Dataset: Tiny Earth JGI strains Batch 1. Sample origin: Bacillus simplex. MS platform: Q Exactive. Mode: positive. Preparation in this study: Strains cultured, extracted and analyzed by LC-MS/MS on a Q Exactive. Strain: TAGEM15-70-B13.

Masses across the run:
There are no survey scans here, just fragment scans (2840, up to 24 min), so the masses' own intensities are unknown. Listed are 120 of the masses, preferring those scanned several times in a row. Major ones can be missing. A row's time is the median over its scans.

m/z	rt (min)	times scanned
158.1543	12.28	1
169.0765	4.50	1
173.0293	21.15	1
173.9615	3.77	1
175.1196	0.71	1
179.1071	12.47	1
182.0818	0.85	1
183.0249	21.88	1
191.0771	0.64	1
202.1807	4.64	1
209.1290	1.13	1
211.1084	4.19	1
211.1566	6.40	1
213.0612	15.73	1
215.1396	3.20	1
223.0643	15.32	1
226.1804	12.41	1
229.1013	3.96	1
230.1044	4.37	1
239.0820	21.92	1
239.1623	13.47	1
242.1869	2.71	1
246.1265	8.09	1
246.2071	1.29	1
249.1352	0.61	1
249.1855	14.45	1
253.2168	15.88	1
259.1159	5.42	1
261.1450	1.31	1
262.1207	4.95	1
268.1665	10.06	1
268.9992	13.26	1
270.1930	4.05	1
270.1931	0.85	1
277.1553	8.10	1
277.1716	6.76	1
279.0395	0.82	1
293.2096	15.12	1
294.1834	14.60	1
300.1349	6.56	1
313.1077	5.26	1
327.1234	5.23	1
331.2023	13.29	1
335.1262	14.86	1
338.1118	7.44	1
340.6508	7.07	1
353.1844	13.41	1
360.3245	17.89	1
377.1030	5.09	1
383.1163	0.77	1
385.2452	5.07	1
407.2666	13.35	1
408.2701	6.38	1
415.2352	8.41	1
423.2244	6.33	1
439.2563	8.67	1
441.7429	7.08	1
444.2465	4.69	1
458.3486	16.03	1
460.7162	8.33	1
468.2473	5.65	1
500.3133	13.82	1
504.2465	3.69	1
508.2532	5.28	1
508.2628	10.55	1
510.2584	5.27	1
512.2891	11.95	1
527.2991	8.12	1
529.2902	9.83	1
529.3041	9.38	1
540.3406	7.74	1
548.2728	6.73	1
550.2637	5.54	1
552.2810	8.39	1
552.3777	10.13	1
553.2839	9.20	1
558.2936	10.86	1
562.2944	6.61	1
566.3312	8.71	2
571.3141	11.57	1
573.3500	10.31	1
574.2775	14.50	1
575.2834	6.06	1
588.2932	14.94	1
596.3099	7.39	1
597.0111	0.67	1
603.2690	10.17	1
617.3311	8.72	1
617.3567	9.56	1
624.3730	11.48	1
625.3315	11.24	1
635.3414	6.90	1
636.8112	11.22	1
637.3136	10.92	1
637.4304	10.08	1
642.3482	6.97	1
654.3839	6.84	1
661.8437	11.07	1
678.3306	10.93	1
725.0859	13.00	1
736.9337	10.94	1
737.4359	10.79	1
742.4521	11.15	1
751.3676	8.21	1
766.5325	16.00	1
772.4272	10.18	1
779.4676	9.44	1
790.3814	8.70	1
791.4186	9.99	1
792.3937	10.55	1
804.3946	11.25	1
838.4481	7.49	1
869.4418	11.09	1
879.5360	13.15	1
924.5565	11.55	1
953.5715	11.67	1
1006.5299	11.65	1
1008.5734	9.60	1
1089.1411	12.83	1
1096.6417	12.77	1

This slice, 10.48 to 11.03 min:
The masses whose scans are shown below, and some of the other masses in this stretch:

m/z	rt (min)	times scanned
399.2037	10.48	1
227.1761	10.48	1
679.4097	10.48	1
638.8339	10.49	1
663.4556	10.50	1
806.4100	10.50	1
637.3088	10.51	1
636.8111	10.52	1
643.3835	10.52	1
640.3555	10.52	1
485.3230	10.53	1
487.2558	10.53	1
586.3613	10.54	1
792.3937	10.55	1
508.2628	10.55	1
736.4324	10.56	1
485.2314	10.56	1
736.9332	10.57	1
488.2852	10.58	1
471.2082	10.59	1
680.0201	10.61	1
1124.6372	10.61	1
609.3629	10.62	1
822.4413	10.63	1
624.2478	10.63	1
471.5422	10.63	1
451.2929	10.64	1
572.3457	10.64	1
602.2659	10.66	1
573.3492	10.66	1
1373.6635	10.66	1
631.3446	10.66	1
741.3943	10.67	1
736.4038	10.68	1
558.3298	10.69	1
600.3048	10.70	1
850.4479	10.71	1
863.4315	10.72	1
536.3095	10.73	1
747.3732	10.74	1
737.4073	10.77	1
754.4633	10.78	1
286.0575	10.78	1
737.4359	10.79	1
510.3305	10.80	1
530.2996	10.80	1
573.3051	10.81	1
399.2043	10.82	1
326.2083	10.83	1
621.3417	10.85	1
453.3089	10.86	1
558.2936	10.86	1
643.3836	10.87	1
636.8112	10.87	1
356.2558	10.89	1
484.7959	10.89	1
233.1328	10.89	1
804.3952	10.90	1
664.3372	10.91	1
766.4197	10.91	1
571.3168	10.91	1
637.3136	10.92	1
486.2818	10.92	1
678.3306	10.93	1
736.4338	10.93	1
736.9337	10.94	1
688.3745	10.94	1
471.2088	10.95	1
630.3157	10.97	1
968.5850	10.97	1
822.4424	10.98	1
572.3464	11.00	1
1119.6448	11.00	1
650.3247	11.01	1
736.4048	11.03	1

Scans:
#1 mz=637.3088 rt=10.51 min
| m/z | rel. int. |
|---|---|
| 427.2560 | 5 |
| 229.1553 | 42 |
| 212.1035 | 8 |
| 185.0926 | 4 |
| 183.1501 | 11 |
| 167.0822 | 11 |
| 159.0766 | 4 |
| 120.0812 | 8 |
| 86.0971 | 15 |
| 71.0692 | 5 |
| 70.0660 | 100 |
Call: By mass alone: 167.0822 C8H11N2O2+, 120.0812 C8H10N+, 86.0971 C5H12N+.

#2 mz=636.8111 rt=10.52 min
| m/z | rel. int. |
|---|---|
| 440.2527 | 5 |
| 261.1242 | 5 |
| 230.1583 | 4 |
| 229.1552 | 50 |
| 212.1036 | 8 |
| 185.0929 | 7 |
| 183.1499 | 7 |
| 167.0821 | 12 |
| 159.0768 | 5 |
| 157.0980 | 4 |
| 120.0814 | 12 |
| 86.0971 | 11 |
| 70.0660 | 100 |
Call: By mass alone: 167.0821 C8H11N2O2+, 159.0768 C6H11N2O3+, 120.0814 C8H10N+, 86.0971 C5H12N+.

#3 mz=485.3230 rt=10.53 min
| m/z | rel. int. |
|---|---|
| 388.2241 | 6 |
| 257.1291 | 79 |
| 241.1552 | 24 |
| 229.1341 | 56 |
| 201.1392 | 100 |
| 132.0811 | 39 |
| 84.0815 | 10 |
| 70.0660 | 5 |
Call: Tentative formulas, best first: C25H45N2O7+ 0.67. Assuming C25H45N2O7+: fragment formulas: 257.1291 C15H17N2O2+, 241.1552 C12H21N2O3+, 229.1341 C14H17N2O+, 201.1392 C13H17N2+, 132.0811 C9H10N+, 84.0815 C5H10N+, 70.0660 C4H8N+.

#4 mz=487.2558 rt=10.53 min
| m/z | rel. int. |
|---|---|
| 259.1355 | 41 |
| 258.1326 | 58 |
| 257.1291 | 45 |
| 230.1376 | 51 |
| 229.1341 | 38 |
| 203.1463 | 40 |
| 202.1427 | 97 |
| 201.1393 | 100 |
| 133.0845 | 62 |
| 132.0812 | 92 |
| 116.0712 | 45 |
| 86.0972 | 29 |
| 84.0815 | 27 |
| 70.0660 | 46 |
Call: By mass alone: 132.0812 C9H10N+, 116.0712 C5H10NO2+, 86.0972 C5H12N+, 84.0815 C5H10N+.

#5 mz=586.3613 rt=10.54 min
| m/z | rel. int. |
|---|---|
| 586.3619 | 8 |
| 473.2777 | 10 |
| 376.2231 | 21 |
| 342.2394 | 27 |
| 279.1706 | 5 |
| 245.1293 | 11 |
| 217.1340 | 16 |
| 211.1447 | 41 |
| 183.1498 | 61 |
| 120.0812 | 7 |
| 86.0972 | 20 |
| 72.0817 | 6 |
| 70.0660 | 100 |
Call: [M+H]+ of C31H47N5O6; a weak lead is CC(C)CC(N)C(=O)NC(CC(C)C)C(=O)N1CCCC1C(=O)N1CCCC1C(=O)NC(Cc1ccccc1)C(=O)O or something close to it. Estimated probability 0.51. Class: Polypeptides.
Peak formulas, by exact mass: 70.0660 = C4H8N+; 72.0817 = C4H10N+; 86.0972 = C5H12N+; 120.0812 = C8H10N+; 183.1498 = C10H19N2O+; 211.1447 = C11H19N2O2+; 217.1340 = C13H17N2O+; 245.1293 = C14H17N2O2+; 279.1706 = C15H23N2O3+; 342.2394 = C17H32N3O4+; 473.2777 = C25H37N4O5+; 586.3619 = C31H48N5O6+ (precursor)

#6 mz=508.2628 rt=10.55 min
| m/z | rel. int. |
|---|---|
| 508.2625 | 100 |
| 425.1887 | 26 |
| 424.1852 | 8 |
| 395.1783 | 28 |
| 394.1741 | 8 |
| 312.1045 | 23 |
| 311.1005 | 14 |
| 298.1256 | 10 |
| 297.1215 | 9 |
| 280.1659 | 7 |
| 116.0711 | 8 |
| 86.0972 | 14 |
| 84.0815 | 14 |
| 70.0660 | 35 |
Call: By mass alone: 116.0711 C5H10NO2+, 86.0972 C5H12N+, 84.0815 C5H10N+.

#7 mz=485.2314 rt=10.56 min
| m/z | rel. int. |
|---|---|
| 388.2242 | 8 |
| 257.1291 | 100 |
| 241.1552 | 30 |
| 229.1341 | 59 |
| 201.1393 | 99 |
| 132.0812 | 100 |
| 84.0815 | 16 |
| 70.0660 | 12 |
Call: By mass alone: 132.0812 C9H10N+, 84.0815 C5H10N+.

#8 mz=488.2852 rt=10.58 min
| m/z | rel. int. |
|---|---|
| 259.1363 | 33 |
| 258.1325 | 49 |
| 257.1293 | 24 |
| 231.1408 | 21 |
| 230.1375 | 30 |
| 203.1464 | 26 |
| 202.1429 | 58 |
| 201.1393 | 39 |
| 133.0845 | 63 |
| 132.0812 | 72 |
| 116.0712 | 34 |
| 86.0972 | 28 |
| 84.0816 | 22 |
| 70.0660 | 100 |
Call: By mass alone: 132.0812 C9H10N+, 116.0712 C5H10NO2+, 86.0972 C5H12N+, 84.0816 C5H10N+.

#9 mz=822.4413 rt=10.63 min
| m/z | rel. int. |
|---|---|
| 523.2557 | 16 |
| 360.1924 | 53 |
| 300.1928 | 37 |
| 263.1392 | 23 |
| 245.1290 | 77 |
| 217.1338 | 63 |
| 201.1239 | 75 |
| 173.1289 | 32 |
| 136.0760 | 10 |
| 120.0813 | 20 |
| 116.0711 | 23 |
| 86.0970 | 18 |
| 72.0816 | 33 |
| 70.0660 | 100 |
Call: Ion C42H60N7O10+, likely [M+H]+ of C42H59N7O10; structure open. Estimated probability 0.98.
Possible structures for C42H59N7O10 [M+H]+ (probability): 0.07 CC(C)CC(NC(=O)C(N)CO)C(=O)NC(C(=O)NC(Cc1ccc(O)cc1)C(=O)N1CCCC1C(=O)NC(Cc1ccccc1)C(=O)N1CCCC1C(=O)O)C(C)C (in silico); 0.03 CCC(C)C(NC(=O)C(N)CO)C(=O)NC(C(=O)NC(Cc1ccc(O)cc1)C(=O)N1CCCC1C(=O)NC(Cc1ccccc1)C(=O)N1CCCC1C(=O)O)C(C)C (in silico); 0.90 not listed
Peak formulas, by exact mass: 70.0660 = C4H8N+; 72.0816 = C4H10N+; 86.0970 = C5H12N+; 116.0711 = C5H10NO2+; 120.0813 = C8H10N+; 136.0760 = C8H10NO+; 173.1289 = C8H17N2O2+; 201.1239 = C9H17N2O3+; 217.1338 = C13H17N2O+; 245.1290 = C14H17N2O2+; 263.1392 = C14H19N2O3+; 300.1928 = C14H26N3O4+; 360.1924 = C19H26N3O4+

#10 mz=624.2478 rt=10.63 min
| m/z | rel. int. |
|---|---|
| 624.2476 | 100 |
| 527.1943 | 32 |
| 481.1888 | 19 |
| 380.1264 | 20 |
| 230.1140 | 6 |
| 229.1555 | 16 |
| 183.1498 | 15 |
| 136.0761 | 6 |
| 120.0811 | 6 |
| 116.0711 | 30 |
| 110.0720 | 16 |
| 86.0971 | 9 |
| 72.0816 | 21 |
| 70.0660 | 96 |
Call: Ion C29H39N5NaO7S+, likely [M+Na]+ of C29H39N5O7S; structure open. Estimated probability 0.94.
Possible structures for C29H39N5O7S [M+Na]+ (probability): 0.16 CSCCC(NC(=O)C1CCC(=O)N1)C(=O)N1CCCC1C(=O)NC(Cc1ccccc1)C(=O)N1CCCC1C(=O)O (in silico); 0.84 not listed
Peak formulas, by exact mass: 70.0660 = C4H8N+; 72.0816 = C4H10N+; 86.0971 = C5H12N+; 110.0720 = C5H8N3+; 116.0711 = C5H10NO2+; 120.0811 = C8H10N+; 136.0761 = C8H10NO+; 183.1498 = C10H19N2O+; 229.1555 = C11H21N2O3+; 230.1140 = C9H16N3O4+; 481.1888 = C23H30N4NaO4S+; 527.1943 = C24H32N4NaO6S+; 624.2476 = C29H39N5NaO7S+ (precursor)

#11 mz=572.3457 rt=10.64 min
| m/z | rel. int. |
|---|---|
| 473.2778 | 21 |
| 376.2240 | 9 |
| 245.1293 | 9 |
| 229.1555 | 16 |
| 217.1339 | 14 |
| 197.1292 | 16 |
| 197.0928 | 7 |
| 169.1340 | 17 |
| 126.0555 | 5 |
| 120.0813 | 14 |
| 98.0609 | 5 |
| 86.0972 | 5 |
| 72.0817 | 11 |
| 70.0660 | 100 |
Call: Ion C30H46N5O6+, likely [M+H]+ of C30H45N5O6; structure open. Estimated probability 0.97. Class: Polypeptides.
Possible structures for C30H45N5O6 [M+H]+ (probability): 0.60 CC(C)CC(NC(=O)C(Cc1ccccc1)NC(=O)C1CCCN1C(=O)C1CCCN1C(=O)C(N)C(C)C)C(=O)O; 0.40 not listed
Peak formulas, by exact mass: 70.0660 = C4H8N+; 72.0817 = C4H10N+; 86.0972 = C5H12N+; 98.0609 = C5H8NO+; 120.0813 = C8H10N+; 126.0555 = C6H8NO2+; 169.1340 = C9H17N2O+; 197.0928 = C9H13N2O3+; 197.1292 = C10H17N2O2+; 217.1339 = C13H17N2O+; 229.1555 = C11H21N2O3+; 245.1293 = C14H17N2O2+; 376.2240 = C20H30N3O4+; 473.2778 = C25H37N4O5+

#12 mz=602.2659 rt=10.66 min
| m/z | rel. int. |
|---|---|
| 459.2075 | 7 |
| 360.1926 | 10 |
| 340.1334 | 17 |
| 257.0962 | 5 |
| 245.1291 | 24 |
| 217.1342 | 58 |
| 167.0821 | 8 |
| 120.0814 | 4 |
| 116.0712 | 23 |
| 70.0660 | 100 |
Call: Elutes with scan 10, and together they fit one molecule, C29H39N5O7S, as [M+Na]+ there and [M+H]+ here. The ion is then C29H40N5O7S+.
Possible structures for C29H39N5O7S [M+H]+ (probability): 0.21 CSCCC(NC(=O)C1CCC(=O)N1)C(=O)N1CCCC1C(=O)NC(Cc1ccccc1)C(=O)N1CCCC1C(=O)O (in silico); 0.79 not listed
Peak formulas, by exact mass: 70.0660 = C4H8N+; 116.0712 = C5H10NO2+; 167.0821 = C8H11N2O2+; 217.1342 = C13H17N2O+; 245.1291 = C14H17N2O2+; 340.1334 = C15H22N3O4S+; 459.2075 = C23H31N4O4S+

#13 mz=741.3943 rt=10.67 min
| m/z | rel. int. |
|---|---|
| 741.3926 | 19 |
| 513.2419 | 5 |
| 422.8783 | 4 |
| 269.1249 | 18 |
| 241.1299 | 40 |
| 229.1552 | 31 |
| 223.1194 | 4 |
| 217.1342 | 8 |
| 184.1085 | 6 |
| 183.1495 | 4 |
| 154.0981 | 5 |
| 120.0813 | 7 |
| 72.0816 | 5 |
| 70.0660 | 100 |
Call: By mass alone: 154.0981 C7H12N3O+, 120.0813 C8H10N+.

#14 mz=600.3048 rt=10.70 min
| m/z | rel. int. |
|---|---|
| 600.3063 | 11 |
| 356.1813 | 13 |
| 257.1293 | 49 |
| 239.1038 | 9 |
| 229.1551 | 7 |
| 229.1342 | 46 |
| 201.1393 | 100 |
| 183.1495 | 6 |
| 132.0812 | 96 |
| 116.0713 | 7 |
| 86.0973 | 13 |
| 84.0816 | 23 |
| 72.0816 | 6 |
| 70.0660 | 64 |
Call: Ion C30H42N5O8+, likely [M+H]+ of C30H41N5O8; structure open. Estimated probability 0.75.
Peak formulas, by exact mass: 70.0660 = C4H8N+; 72.0816 = C4H10N+; 84.0816 = C5H10N+; 86.0973 = C5H12N+; 116.0713 = C5H10NO2+; 132.0812 = C9H10N+; 183.1495 = C10H19N2O+; 201.1393 = C13H17N2+; 229.1342 = C14H17N2O+; 229.1551 = C11H21N2O3+; 239.1038 = C11H15N2O4+; 257.1293 = C15H17N2O2+; 600.3063 = C30H42N5O8+ (precursor)

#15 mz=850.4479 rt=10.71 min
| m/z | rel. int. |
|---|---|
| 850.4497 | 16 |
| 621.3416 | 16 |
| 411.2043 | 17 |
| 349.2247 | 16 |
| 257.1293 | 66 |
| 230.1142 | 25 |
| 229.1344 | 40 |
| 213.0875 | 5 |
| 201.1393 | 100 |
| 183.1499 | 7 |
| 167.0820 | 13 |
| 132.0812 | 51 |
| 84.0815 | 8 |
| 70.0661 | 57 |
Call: Ion formula probably C42H60N9O10+. Estimated probability 0.51.
Peak formulas, by exact mass: 70.0661 = C4H8N+; 84.0815 = C5H10N+; 132.0812 = C9H10N+; 167.0820 = C8H11N2O2+; 183.1499 = C10H19N2O+; 201.1393 = C13H17N2+; 213.0875 = C9H13N2O4+; 229.1344 = C14H17N2O+; 230.1142 = C9H16N3O4+; 257.1293 = C15H17N2O2+; 349.2247 = C18H29N4O3+; 850.4497 = C42H60N9O10+ (precursor)

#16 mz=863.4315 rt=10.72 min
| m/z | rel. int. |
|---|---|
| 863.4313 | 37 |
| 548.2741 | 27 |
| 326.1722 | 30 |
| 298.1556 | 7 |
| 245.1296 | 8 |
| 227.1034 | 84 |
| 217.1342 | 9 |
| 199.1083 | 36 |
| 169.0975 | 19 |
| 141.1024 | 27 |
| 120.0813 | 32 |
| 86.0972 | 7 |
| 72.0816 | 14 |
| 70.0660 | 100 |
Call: Ion C43H59N8O11+, likely [M+H]+ of C43H58N8O11; structure open. Estimated probability 0.94.
Peak formulas, by exact mass: 70.0660 = C4H8N+; 72.0816 = C4H10N+; 86.0972 = C5H12N+; 120.0813 = C8H10N+; 141.1024 = C7H13N2O+; 169.0975 = C8H13N2O2+; 199.1083 = C9H15N2O3+; 217.1342 = C13H17N2O+; 227.1034 = C10H15N2O4+; 245.1296 = C14H17N2O2+; 298.1556 = C17H20N3O2+; 326.1722 = C15H24N3O5+; 548.2741 = C26H38N5O8+; 863.4313 = C43H59N8O11+ (precursor)

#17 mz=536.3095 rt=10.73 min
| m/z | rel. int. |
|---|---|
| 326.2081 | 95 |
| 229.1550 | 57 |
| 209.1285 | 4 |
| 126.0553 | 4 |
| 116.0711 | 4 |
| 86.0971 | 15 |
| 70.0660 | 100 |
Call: Ion C26H42N5O7+, likely [M+H]+ of C26H41N5O7; structure open. Estimated probability 0.99.
Possible structures for C26H41N5O7 [M+H]+ (probability): 0.08 CC(C)CC(NC(=O)C1CCCN1C(=O)C1CCCN1C(=O)C(NC(=O)C1CCC(=O)N1)C(C)C)C(=O)O (in silico); 0.05 CCC(C)C(NC(=O)C1CCCN1C(=O)C1CCCN1C(=O)C(NC(=O)C1CCC(=O)N1)C(C)C)C(=O)O (in silico); 0.87 not listed
Peak formulas, by exact mass: 70.0660 = C4H8N+; 86.0971 = C5H12N+; 126.0553 = C6H8NO2+; 209.1285 = C11H17N2O2+; 229.1550 = C11H21N2O3+; 326.2081 = C16H28N3O4+

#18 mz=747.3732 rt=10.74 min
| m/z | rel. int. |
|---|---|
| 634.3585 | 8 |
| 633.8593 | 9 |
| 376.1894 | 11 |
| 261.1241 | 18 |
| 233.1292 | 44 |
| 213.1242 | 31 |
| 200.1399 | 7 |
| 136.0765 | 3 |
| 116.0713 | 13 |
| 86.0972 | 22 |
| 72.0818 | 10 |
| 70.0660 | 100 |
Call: Ion C39H51N6O9+, likely [M+H]+ of C39H50N6O9; structure open. Estimated probability 0.94. Class: Polypeptides.
Possible structures for C39H50N6O9 [M+H]+ (probability): 0.10 CC(C)CC(NC(=O)C(Cc1ccccc1)NC(=O)C1CCC(=O)N1)C(=O)N1CCCC1C(=O)NC(Cc1ccc(O)cc1)C(=O)N1CCCC1C(=O)O (in silico); 0.90 not listed
Peak formulas, by exact mass: 70.0660 = C4H8N+; 72.0818 = C4H10N+; 86.0972 = C5H12N+; 116.0713 = C5H10NO2+; 200.1399 = C9H18N3O2+; 213.1242 = C10H17N2O3+; 233.1292 = C13H17N2O2+; 261.1241 = C14H17N2O3+

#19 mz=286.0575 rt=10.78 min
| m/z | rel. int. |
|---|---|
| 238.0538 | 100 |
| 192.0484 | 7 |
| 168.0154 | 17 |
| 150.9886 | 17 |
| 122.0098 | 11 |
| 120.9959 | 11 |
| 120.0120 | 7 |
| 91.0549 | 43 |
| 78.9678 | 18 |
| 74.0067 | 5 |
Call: Mass differences fit CH4S to 238.0538. By mass alone: 91.0549 C7H7+. Tentative formulas, best first: C12H16NO3S2+ 0.42.

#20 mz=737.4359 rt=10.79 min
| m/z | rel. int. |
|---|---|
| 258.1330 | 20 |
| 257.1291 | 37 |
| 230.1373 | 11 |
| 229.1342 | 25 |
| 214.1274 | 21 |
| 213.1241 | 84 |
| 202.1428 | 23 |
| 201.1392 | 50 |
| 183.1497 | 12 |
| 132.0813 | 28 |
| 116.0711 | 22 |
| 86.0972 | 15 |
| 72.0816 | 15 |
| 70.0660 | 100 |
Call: By mass alone: 132.0813 C9H10N+, 116.0711 C5H10NO2+, 86.0972 C5H12N+.

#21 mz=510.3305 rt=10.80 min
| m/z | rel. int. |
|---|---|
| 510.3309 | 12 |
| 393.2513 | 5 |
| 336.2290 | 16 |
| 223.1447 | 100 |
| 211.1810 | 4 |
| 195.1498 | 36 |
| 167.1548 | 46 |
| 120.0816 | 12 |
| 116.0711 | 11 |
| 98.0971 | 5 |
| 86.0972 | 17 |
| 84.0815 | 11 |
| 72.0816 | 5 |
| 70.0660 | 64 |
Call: By mass alone: 167.1548 C10H19N2+, 120.0816 C8H10N+, 116.0711 C5H10NO2+, 98.0971 C6H12N+, 86.0972 C5H12N+, 84.0815 C5H10N+.

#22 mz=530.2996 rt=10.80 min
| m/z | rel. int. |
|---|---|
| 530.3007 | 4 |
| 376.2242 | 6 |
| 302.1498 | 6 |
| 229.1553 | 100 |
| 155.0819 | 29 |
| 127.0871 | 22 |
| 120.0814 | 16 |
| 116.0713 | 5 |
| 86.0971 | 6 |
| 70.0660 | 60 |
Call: Ion C27H40N5O6+, likely [M+H]+ of C27H39N5O6; structure open. Estimated probability 0.98. Class: Polypeptides.
Possible structures for C27H39N5O6 [M+H]+ (probability): 0.49 CCC(C)C(NC(=O)C1CCCN1C(=O)C(Cc1ccccc1)NC(=O)C1CCCN1C(=O)CN)C(=O)O; 0.21 CC(C)CC(NC(=O)C1CCCN1C(=O)C(Cc1ccccc1)NC(=O)C1CCCN1C(=O)CN)C(=O)O; 0.30 not listed
Peak formulas, by exact mass: 70.0660 = C4H8N+; 86.0971 = C5H12N+; 116.0713 = C5H10NO2+; 120.0814 = C8H10N+; 127.0871 = C6H11N2O+; 155.0819 = C7H11N2O2+; 229.1553 = C11H21N2O3+; 376.2242 = C20H30N3O4+; 530.3007 = C27H40N5O6+ (precursor)

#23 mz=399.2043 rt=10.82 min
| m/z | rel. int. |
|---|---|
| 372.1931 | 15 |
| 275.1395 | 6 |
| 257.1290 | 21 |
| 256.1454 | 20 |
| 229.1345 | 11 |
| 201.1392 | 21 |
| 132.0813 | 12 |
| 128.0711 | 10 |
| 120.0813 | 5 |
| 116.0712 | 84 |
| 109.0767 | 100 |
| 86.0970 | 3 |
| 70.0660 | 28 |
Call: Ion C21H27N4O4+, likely [M+H]+ of C21H26N4O4; structure open. Estimated probability 0.98.
Possible structures for C21H26N4O4 [M+H]+ (probability): 0.17 N#CCN1CCCC1C(=O)NC(Cc1ccccc1)C(=O)N1CCCC1C(=O)O (in silico); 0.83 not listed
Peak formulas, by exact mass: 70.0660 = C4H8N+; 109.0767 = C6H9N2+; 116.0712 = C5H10NO2+; 120.0813 = C8H10N+; 128.0711 = C6H10NO2+; 132.0813 = C9H10N+; 201.1392 = C13H17N2+; 229.1345 = C14H17N2O+; 256.1454 = C15H18N3O+; 257.1290 = C15H17N2O2+; 275.1395 = C15H19N2O3+; 372.1931 = C20H26N3O4+

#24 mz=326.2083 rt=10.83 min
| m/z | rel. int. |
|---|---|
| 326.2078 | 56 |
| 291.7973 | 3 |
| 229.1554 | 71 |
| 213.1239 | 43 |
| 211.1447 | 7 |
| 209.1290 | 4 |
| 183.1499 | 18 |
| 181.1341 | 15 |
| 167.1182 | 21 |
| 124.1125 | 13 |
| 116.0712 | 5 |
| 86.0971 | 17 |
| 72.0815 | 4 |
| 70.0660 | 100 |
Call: Ion C16H28N3O4+, likely [M+H]+ of C16H27N3O4; structure open. Estimated probability 0.95. Class: Polypeptides.
Possible structures for C16H27N3O4 [M+H]+ (probability): 0.12 Pro-Pro-Ile, CCC(C)C(NC(=O)C1CCCN1C(=O)C1CCCN1)C(=O)O; 0.03 Pro-Pro-Leu, CC(C)CC(NC(=O)C1CCCN1C(=O)C1CCCN1)C(=O)O; 0.85 not listed
Peak formulas, by exact mass: 70.0660 = C4H8N+; 86.0971 = C5H12N+; 116.0712 = C5H10NO2+; 124.1125 = C8H14N+; 167.1182 = C9H15N2O+; 181.1341 = C10H17N2O+; 183.1499 = C10H19N2O+; 209.1290 = C11H17N2O2+; 211.1447 = C11H19N2O2+; 213.1239 = C10H17N2O3+; 229.1554 = C11H21N2O3+; 326.2078 = C16H28N3O4+ (precursor)

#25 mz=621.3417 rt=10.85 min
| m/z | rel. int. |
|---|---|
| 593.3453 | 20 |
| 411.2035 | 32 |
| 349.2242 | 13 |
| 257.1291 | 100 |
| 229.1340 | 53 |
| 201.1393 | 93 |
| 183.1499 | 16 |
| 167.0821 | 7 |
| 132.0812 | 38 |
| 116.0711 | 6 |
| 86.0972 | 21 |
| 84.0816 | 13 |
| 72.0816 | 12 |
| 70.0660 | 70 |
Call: Ion C33H45N6O6+, likely [M+H]+ of C33H44N6O6; structure open. Estimated probability 0.96. Class: Carboxylic acids and derivatives.
Peak formulas, by exact mass: 70.0660 = C4H8N+; 72.0816 = C4H10N+; 84.0816 = C5H10N+; 86.0972 = C5H12N+; 116.0711 = C5H10NO2+; 132.0812 = C9H10N+; 167.0821 = C8H11N2O2+; 183.1499 = C10H19N2O+; 201.1393 = C13H17N2+; 229.1340 = C14H17N2O+; 257.1291 = C15H17N2O2+; 349.2242 = C18H29N4O3+; 411.2035 = C22H27N4O4+; 593.3453 = C32H45N6O5+

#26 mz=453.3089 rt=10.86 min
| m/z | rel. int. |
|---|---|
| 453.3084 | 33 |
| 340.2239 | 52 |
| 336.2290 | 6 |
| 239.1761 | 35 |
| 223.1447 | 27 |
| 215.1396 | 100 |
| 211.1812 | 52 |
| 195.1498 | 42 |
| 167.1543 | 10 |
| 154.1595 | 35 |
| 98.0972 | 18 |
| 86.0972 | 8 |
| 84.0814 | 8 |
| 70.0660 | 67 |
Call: Ion C23H41N4O5+, likely [M+H]+ of C23H40N4O5; structure open. Estimated probability 0.94.
Peak formulas, by exact mass: 70.0660 = C4H8N+; 84.0814 = C5H10N+; 86.0972 = C5H12N+; 98.0972 = C6H12N+; 154.1595 = C10H20N+; 167.1543 = C10H19N2+; 195.1498 = C11H19N2O+; 211.1812 = C12H23N2O+; 215.1396 = C10H19N2O3+; 223.1447 = C12H19N2O2+; 239.1761 = C13H23N2O2+; 336.2290 = C18H30N3O3+; 340.2239 = C17H30N3O4+; 453.3084 = C23H41N4O5+ (precursor)

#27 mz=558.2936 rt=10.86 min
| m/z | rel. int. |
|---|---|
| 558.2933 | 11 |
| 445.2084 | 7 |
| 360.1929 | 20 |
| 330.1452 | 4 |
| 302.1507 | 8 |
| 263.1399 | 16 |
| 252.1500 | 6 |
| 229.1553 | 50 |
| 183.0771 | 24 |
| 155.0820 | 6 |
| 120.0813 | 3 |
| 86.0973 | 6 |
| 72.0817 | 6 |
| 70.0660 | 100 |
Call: Ion C28H40N5O7+, likely [M+H]+ of C28H39N5O7; structure open. Estimated probability 0.98.
Peak formulas, by exact mass: 70.0660 = C4H8N+; 72.0817 = C4H10N+; 86.0973 = C5H12N+; 155.0820 = C7H11N2O2+; 183.0771 = C8H11N2O3+; 229.1553 = C11H21N2O3+; 252.1500 = C16H18N3+; 263.1399 = C14H19N2O3+; 302.1507 = C16H20N3O3+; 330.1452 = C17H20N3O4+; 360.1929 = C19H26N3O4+; 445.2084 = C22H29N4O6+; 558.2933 = C28H40N5O7+ (precursor)

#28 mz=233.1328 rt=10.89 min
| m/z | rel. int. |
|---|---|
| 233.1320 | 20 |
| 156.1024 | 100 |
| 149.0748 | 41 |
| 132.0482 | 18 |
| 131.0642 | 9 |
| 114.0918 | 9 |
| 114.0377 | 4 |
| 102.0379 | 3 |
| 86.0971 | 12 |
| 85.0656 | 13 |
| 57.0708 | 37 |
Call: Ion C10H21N2O2S+, likely [M+H]+ of C10H20N2O2S; structure open. Estimated probability 0.99. Class: Carboxylic acids and derivatives.
Possible structures for C10H20N2O2S [M+H]+ (probability): 0.15 CCC(C)C(=O)NCCC(=O)NCCS (in silico); 0.85 not listed
Peak formulas, by exact mass: 57.0708 = C4H9+; 85.0656 = C5H9O+; 86.0971 = C5H12N+; 114.0918 = C6H12NO+; 131.0642 = C5H11N2S+; 132.0482 = C5H10NOS+; 149.0748 = C5H13N2OS+; 156.1024 = C8H14NO2+; 233.1320 = C10H21N2O2S+ (precursor)

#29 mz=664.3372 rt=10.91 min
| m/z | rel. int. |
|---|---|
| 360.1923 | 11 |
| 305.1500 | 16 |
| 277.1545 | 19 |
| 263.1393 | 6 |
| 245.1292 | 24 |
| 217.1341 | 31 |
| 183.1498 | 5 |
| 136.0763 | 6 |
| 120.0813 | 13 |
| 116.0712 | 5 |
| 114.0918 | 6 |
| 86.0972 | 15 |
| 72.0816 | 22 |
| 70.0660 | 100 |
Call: Ion C35H46N5O8+, likely [M+H]+ of C35H45N5O8; structure open. Estimated probability 0.91. Class: Carboxylic acids and derivatives.
Possible structures for C35H45N5O8 [M+H]+ (probability): 0.13 CC(=O)NC(C(=O)NC(Cc1ccc(O)cc1)C(=O)N1CCCC1C(=O)NC(Cc1ccccc1)C(=O)N1CCCC1C(=O)O)C(C)C (in silico); 0.87 not listed
Peak formulas, by exact mass: 70.0660 = C4H8N+; 72.0816 = C4H10N+; 86.0972 = C5H12N+; 114.0918 = C6H12NO+; 116.0712 = C5H10NO2+; 120.0813 = C8H10N+; 136.0763 = C8H10NO+; 183.1498 = C10H19N2O+; 217.1341 = C13H17N2O+; 245.1292 = C14H17N2O2+; 263.1393 = C14H19N2O3+; 277.1545 = C13H19N5O2+•; 305.1500 = C16H21N2O4+; 360.1923 = C19H26N3O4+

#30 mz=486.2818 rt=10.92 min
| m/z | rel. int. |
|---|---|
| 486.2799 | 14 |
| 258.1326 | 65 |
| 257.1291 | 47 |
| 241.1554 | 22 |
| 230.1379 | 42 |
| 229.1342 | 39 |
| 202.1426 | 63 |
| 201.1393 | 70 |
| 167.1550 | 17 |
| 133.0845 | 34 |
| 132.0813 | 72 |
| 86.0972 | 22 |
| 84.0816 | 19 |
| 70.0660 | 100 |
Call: Ion formula probably C26H37N4O5+. What was isolated is the M+1 isotope of that ion. Estimated probability 0.77.

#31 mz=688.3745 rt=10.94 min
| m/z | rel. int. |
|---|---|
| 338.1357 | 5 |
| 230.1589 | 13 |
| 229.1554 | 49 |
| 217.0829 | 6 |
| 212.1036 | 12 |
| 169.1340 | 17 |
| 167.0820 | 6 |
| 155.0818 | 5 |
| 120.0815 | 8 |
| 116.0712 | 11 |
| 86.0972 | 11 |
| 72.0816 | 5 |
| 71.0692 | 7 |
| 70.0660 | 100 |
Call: By mass alone: 169.1340 C9H17N2O+, 167.0820 C8H11N2O2+, 155.0818 C7H11N2O2+, 120.0815 C8H10N+, 116.0712 C5H10NO2+, 86.0972 C5H12N+.

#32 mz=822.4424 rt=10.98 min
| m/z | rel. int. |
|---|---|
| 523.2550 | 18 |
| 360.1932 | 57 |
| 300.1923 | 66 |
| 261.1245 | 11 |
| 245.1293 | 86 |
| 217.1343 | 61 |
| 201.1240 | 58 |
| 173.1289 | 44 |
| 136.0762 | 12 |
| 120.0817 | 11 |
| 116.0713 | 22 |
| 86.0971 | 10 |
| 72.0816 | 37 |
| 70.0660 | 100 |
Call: Ion C42H60N7O10+, likely [M+H]+ of C42H59N7O10; structure open. Estimated probability 0.98. Class: Carboxylic acids and derivatives.
Possible structures for C42H59N7O10 [M+H]+ (probability): 0.07 CC(C)CC(NC(=O)C(N)CO)C(=O)NC(C(=O)NC(Cc1ccc(O)cc1)C(=O)N1CCCC1C(=O)NC(Cc1ccccc1)C(=O)N1CCCC1C(=O)O)C(C)C (in silico); 0.03 CCC(C)C(NC(=O)C(N)CO)C(=O)NC(C(=O)NC(Cc1ccc(O)cc1)C(=O)N1CCCC1C(=O)NC(Cc1ccccc1)C(=O)N1CCCC1C(=O)O)C(C)C (in silico); 0.90 not listed
Peak formulas, by exact mass: 70.0660 = C4H8N+; 72.0816 = C4H10N+; 86.0971 = C5H12N+; 116.0713 = C5H10NO2+; 120.0817 = C8H10N+; 136.0762 = C8H10NO+; 173.1289 = C8H17N2O2+; 201.1240 = C9H17N2O3+; 217.1343 = C13H17N2O+; 245.1293 = C14H17N2O2+; 261.1245 = C14H17N2O3+; 300.1923 = C14H26N3O4+; 523.2550 = C27H39O10+

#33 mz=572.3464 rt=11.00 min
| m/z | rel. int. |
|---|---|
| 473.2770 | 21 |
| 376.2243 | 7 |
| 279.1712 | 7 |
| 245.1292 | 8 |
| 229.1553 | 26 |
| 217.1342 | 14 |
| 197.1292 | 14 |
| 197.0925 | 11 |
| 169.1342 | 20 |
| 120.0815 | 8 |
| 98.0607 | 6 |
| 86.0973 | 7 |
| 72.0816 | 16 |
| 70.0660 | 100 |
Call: Ion C30H46N5O6+, likely [M+H]+ of C30H45N5O6; structure open. Estimated probability 0.96.
Possible structures for C30H45N5O6 [M+H]+ (probability): 0.60 CC(C)CC(NC(=O)C(Cc1ccccc1)NC(=O)C1CCCN1C(=O)C1CCCN1C(=O)C(N)C(C)C)C(=O)O; 0.40 not listed
Peak formulas, by exact mass: 70.0660 = C4H8N+; 72.0816 = C4H10N+; 86.0973 = C5H12N+; 98.0607 = C5H8NO+; 120.0815 = C8H10N+; 169.1342 = C9H17N2O+; 197.0925 = C9H13N2O3+; 197.1292 = C10H17N2O2+; 217.1342 = C13H17N2O+; 229.1553 = C11H21N2O3+; 245.1292 = C14H17N2O2+; 279.1712 = C15H23N2O3+; 376.2243 = C20H30N3O4+; 473.2770 = C25H37N4O5+

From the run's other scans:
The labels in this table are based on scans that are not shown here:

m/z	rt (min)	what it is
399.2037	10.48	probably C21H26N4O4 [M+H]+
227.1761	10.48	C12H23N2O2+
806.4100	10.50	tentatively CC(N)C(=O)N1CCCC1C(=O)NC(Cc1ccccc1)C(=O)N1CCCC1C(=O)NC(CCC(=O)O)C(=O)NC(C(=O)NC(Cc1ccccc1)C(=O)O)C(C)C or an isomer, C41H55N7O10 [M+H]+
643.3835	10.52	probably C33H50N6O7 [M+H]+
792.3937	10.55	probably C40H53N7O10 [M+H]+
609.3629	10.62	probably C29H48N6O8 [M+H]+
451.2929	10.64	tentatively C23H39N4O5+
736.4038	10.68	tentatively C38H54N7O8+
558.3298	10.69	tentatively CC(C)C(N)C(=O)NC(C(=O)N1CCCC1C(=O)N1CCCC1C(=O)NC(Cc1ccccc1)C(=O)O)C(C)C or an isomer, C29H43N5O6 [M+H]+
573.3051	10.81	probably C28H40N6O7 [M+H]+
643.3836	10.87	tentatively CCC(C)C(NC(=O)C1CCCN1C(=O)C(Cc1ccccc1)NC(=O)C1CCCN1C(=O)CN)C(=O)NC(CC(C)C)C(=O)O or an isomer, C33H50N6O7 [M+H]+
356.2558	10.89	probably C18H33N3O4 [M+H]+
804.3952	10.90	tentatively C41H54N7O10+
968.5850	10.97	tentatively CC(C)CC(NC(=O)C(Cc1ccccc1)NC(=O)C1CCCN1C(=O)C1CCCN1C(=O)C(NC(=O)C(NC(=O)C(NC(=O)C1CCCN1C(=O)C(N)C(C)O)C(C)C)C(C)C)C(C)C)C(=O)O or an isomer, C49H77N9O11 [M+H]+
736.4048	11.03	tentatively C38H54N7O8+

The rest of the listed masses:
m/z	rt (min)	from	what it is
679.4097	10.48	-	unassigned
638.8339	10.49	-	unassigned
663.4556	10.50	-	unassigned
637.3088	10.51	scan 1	unassigned
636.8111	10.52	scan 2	unassigned
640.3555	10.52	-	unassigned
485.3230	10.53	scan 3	unassigned
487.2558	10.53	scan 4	unassigned
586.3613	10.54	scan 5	tentatively CC(C)CC(N)C(=O)NC(CC(C)C)C(=O)N1CCCC1C(=O)N1CCCC1C(=O)NC(Cc1ccccc1)C(=O)O or an isomer, C31H47N5O6 [M+H]+
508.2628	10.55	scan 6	unassigned
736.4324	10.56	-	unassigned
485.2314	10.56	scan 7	unassigned
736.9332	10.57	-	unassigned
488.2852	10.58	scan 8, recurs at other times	unassigned (perhaps background, or a peak's tail)
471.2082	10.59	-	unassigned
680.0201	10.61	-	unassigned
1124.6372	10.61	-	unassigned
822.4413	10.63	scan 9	probably C42H59N7O10 [M+H]+
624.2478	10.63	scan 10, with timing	probably [M+Na]+ of the molecule that gives 602.2659 (C29H39N5O7S)
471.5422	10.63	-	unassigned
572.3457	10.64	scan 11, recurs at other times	probably C30H45N5O6 [M+H]+ (perhaps background, or a peak's tail)
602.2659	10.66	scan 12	probably C29H39N5O7S [M+H]+
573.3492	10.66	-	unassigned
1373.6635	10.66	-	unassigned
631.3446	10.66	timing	probably [M+Na]+ of the molecule that gives 609.3629 (C29H48N6O8)
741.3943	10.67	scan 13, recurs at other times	unassigned (perhaps background, or a peak's tail)
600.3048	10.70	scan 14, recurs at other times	probably C30H41N5O8 [M+H]+ (perhaps background, or a peak's tail)
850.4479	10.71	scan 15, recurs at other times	tentatively C42H60N9O10+ (perhaps background, or a peak's tail)
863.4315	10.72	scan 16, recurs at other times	probably C43H58N8O11 [M+H]+ (perhaps background, or a peak's tail)
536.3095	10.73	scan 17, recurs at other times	probably C26H41N5O7 [M+H]+ (perhaps background, or a peak's tail)
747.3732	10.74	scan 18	probably C39H50N6O9 [M+H]+
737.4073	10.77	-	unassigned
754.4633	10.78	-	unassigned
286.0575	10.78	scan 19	unassigned
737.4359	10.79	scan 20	unassigned
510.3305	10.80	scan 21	unassigned
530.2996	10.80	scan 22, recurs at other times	probably C27H39N5O6 [M+H]+ (perhaps background, or a peak's tail)
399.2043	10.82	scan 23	probably C21H26N4O4 [M+H]+
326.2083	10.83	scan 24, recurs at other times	probably C16H27N3O4 [M+H]+ (perhaps background, or a peak's tail)
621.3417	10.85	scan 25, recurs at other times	probably C33H44N6O6 [M+H]+ (perhaps background, or a peak's tail)
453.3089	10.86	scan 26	probably C23H40N4O5 [M+H]+
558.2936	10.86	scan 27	probably C28H39N5O7 [M+H]+
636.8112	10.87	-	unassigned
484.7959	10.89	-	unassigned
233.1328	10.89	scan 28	probably C10H20N2O2S [M+H]+
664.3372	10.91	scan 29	probably C35H45N5O8 [M+H]+
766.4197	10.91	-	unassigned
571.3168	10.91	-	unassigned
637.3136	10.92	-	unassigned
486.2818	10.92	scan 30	perhaps an isotope peak of C26H37N4O5+
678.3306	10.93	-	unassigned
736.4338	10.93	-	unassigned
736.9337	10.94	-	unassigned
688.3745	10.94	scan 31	unassigned
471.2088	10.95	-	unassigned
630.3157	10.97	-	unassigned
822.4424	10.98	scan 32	probably C42H59N7O10 [M+H]+
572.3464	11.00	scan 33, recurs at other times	probably C30H45N5O6 [M+H]+ (perhaps background, or a peak's tail)
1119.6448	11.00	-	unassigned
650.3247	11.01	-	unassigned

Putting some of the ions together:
- At 10.62 min, 2 masses probably come from one molecule, C29H48N6O8: 609.3629 [M+H]+ and 631.3446 [M+Na]+.
- At 10.66 min, 2 masses probably come from one molecule, C29H39N5O7S: 602.2659 [M+H]+ and 624.2478 [M+Na]+.